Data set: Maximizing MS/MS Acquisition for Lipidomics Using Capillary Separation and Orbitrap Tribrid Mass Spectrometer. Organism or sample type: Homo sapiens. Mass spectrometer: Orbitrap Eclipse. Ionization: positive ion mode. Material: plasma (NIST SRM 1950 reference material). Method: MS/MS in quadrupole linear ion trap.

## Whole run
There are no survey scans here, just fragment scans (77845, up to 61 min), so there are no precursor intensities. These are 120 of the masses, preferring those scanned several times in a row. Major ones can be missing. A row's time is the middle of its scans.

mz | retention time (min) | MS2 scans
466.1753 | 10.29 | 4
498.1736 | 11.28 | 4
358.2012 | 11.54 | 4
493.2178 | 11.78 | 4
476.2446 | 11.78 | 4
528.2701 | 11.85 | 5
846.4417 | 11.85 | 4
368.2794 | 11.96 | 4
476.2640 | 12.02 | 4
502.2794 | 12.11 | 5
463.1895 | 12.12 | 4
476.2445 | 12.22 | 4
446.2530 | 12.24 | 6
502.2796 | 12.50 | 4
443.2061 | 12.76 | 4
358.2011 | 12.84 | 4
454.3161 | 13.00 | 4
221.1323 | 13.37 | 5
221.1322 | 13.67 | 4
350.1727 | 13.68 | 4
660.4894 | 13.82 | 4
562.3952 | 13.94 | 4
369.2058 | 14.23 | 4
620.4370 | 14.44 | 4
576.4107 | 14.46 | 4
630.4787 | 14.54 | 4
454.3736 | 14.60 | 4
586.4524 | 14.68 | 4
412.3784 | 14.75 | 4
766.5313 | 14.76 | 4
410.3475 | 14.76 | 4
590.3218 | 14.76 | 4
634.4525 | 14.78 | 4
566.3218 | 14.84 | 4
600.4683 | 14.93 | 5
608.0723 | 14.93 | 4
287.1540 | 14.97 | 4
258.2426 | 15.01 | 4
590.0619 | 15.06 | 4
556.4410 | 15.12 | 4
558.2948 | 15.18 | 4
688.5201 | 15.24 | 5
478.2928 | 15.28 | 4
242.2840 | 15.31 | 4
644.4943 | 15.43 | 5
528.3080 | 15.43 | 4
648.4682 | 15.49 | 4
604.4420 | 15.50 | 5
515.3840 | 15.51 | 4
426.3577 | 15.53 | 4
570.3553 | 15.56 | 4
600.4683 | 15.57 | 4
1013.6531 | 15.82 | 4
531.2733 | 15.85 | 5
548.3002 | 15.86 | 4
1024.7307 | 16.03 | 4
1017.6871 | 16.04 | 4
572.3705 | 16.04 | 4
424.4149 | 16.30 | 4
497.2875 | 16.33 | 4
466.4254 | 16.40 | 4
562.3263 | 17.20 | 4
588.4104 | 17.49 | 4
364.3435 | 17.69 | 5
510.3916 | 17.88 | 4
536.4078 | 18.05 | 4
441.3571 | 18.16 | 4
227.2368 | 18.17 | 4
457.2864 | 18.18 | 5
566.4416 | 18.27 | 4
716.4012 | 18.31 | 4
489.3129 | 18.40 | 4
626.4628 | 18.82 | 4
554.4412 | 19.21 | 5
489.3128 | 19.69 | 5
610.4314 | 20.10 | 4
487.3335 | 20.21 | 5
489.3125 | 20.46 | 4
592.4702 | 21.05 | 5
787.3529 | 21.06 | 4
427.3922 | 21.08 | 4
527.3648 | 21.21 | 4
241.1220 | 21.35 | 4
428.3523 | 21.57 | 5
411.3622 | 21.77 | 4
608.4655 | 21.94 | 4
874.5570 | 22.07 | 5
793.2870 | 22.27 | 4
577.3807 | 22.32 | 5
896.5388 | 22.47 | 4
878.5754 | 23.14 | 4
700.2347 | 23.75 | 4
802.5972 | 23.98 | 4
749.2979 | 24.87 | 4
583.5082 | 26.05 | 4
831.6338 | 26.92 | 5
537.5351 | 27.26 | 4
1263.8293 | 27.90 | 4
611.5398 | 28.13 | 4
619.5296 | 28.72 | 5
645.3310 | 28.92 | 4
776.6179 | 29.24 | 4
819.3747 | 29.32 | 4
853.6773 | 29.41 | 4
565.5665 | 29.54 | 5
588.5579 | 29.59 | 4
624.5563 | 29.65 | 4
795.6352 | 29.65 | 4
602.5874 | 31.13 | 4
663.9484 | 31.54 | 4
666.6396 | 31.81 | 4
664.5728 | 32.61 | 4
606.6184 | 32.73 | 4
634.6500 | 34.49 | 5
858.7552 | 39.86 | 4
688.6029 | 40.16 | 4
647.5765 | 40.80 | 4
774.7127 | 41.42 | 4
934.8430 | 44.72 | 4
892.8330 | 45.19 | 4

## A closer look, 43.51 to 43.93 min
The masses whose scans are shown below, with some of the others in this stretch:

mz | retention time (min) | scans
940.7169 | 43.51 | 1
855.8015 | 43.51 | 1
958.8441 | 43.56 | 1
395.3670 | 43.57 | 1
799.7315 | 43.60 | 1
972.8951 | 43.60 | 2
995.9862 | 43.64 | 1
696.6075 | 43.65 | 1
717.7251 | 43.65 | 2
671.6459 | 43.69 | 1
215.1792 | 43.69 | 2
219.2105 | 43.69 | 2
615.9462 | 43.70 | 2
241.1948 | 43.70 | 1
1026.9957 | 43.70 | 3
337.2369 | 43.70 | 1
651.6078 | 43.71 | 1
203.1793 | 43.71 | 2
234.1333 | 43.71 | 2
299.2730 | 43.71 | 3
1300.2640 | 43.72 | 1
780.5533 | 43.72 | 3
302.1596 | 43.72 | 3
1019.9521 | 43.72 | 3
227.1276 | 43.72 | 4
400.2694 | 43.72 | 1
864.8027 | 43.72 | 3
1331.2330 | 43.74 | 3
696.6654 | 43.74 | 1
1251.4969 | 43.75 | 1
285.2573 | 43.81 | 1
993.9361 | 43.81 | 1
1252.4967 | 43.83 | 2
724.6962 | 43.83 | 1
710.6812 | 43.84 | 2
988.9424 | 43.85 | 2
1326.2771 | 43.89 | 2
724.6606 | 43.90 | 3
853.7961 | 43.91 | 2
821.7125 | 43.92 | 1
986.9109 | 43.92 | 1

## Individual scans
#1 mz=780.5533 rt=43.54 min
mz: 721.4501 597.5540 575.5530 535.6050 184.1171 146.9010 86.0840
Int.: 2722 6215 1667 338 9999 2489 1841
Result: Tentative composition C44H79NO8P+. Some main peaks are unassigned, so the spectrum may be mixed.

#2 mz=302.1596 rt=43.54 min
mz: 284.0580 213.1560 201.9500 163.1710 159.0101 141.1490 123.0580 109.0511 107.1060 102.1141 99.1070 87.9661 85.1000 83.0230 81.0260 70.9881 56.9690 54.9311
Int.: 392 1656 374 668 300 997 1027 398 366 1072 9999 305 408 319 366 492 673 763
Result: Ion formula C14H24NO6+; adduct and structure open. This scan alone may not settle the call. Some main peaks are unassigned, so the spectrum may be mixed.

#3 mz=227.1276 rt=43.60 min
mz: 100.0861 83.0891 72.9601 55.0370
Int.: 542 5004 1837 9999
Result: Ion formula C12H19O4+; adduct and structure open. This scan alone may not settle the call. Some main peaks are unassigned, so the spectrum may be mixed.

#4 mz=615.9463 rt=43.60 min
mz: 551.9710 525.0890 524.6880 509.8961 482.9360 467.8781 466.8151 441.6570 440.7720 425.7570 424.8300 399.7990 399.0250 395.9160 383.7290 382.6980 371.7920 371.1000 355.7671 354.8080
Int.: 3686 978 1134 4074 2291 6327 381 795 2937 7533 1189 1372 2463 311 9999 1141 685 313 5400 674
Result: Likely inorganic or metal-containing ion. Estimated probability 0.65.

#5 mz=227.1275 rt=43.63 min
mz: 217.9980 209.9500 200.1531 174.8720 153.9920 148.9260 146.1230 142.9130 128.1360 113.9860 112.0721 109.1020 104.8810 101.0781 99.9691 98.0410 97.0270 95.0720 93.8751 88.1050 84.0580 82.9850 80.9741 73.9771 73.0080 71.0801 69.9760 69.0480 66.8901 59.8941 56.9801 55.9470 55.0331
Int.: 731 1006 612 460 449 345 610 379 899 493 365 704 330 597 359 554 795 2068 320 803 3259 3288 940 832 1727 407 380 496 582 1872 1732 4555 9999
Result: Tentative composition C12H19O4+. This scan alone may not settle the call. Some main peaks are unassigned, so the spectrum may be mixed.

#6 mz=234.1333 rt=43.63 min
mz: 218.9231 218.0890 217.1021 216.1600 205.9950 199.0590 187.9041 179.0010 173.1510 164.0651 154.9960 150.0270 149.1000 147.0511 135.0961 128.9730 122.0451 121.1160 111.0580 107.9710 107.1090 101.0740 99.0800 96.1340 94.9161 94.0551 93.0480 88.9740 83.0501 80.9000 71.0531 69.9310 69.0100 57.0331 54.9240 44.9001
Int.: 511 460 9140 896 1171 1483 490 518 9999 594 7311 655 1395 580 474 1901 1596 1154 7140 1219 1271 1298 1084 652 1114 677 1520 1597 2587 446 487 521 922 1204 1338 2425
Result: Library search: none. No confident formula.

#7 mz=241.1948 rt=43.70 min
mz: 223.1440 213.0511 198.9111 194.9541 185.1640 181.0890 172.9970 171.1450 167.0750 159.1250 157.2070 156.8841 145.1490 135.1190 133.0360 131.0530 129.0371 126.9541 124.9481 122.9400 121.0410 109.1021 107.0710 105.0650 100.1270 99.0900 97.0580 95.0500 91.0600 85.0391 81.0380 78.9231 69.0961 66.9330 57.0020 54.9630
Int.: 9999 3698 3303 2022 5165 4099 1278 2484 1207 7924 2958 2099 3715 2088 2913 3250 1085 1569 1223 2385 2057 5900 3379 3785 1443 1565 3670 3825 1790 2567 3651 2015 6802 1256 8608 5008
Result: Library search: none. No confident formula.

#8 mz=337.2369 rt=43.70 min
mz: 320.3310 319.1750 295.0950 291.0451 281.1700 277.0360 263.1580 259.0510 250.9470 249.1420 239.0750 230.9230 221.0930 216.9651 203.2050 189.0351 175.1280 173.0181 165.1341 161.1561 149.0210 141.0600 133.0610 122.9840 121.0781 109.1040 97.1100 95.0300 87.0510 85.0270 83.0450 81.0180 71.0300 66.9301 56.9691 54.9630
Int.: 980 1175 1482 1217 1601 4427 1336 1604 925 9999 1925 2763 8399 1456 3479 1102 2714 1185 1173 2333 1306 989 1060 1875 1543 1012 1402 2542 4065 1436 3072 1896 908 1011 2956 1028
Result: Tentative composition C20H33O4+. This scan alone may not settle the call. Some main peaks are unassigned, so the spectrum may be mixed.

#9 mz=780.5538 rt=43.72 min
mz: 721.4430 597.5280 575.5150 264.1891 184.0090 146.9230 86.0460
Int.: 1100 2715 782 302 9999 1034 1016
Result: Tentative composition C44H79NO8P+.

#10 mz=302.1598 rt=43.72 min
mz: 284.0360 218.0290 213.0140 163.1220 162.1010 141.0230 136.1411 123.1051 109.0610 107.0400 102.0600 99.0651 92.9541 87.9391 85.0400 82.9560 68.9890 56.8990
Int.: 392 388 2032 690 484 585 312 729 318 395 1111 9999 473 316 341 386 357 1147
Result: Tentative composition C14H24NO6+. This scan alone may not settle the call.

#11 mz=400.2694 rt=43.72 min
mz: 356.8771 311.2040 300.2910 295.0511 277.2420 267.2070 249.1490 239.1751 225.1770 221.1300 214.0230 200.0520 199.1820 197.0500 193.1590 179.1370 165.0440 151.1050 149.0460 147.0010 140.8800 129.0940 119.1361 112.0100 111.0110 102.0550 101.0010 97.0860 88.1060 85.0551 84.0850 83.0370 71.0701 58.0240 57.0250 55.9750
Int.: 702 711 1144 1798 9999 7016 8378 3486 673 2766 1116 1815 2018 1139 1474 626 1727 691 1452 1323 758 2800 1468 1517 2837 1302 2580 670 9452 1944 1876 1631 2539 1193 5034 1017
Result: Tentative composition C21H38NO6+. Some main peaks are unassigned, so the spectrum may be mixed.

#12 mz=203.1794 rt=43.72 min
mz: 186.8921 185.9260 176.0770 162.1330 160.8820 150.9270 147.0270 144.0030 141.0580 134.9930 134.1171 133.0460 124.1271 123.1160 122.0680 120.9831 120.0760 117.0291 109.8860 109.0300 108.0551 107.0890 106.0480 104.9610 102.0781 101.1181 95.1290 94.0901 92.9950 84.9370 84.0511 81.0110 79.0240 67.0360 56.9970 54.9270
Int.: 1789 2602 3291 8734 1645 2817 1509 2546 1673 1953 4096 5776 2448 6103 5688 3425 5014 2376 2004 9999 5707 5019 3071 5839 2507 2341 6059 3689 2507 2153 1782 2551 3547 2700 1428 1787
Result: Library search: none. No confident formula.

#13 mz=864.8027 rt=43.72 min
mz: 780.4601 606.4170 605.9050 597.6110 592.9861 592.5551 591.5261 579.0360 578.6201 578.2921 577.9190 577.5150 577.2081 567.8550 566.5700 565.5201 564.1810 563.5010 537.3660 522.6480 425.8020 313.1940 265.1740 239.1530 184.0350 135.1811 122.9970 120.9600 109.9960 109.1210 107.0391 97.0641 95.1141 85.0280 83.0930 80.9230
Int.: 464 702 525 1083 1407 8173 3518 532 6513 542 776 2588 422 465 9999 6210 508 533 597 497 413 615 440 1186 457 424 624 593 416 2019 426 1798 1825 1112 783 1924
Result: Tentative composition C54H106NO6+.

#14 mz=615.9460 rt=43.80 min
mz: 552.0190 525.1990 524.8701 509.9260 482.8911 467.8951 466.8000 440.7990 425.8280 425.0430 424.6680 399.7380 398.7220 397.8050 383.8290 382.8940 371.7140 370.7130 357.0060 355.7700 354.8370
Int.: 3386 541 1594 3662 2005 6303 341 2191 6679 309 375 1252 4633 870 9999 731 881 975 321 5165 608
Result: Likely inorganic or metal-containing ion. Estimated probability 0.65.

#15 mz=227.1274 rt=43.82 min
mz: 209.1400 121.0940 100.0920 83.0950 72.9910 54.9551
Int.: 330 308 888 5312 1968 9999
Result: Tentative composition C12H19O4+. This scan alone may not settle the call. Some main peaks are unassigned, so the spectrum may be mixed.

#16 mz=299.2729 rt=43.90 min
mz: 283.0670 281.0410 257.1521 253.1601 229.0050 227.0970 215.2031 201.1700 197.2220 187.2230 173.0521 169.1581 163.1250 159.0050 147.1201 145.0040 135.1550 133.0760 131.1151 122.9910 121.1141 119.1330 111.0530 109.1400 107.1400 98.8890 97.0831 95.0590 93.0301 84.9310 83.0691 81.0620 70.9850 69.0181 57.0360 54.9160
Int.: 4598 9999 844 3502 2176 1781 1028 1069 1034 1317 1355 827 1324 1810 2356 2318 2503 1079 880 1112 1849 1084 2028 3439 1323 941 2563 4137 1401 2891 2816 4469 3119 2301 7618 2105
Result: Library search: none. No confident formula.

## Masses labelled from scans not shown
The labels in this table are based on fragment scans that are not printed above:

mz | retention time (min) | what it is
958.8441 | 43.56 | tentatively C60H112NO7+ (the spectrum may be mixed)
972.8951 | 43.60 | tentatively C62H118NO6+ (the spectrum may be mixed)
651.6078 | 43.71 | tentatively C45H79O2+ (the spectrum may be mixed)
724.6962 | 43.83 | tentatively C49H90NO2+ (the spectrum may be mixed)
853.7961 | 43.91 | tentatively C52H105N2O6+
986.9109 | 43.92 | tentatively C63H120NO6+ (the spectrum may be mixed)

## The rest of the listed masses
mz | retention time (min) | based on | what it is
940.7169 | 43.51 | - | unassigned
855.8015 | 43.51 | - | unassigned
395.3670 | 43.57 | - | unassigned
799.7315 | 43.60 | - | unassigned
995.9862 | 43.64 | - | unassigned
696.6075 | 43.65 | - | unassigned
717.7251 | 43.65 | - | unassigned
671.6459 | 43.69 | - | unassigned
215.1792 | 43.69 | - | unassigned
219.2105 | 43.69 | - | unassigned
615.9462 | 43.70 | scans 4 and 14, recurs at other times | probably an inorganic or metal-containing ion (perhaps background, or a peak's tail)
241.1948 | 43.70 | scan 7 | unassigned
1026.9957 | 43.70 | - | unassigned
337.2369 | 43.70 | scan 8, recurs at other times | tentatively C20H33O4+ (the spectrum may be mixed) (perhaps background, or a peak's tail)
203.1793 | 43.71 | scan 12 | unassigned
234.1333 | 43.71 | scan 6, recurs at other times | unassigned (perhaps background, or a peak's tail)
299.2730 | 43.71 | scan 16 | unassigned
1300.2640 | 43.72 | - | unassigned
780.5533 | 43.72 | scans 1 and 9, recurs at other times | tentatively C44H79NO8P+ (the spectrum may be mixed) (perhaps background, or a peak's tail)
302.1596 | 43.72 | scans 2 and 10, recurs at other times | probably C14H24NO6+ (the spectrum may be mixed) (perhaps background, or a peak's tail)
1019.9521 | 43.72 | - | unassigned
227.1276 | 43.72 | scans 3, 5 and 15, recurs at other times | probably C12H19O4+ (the spectrum may be mixed) (perhaps background, or a peak's tail)
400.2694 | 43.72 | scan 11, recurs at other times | tentatively C21H38NO6+ (the spectrum may be mixed) (perhaps background, or a peak's tail)
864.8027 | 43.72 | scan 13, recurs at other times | tentatively C54H106NO6+ (perhaps background, or a peak's tail)
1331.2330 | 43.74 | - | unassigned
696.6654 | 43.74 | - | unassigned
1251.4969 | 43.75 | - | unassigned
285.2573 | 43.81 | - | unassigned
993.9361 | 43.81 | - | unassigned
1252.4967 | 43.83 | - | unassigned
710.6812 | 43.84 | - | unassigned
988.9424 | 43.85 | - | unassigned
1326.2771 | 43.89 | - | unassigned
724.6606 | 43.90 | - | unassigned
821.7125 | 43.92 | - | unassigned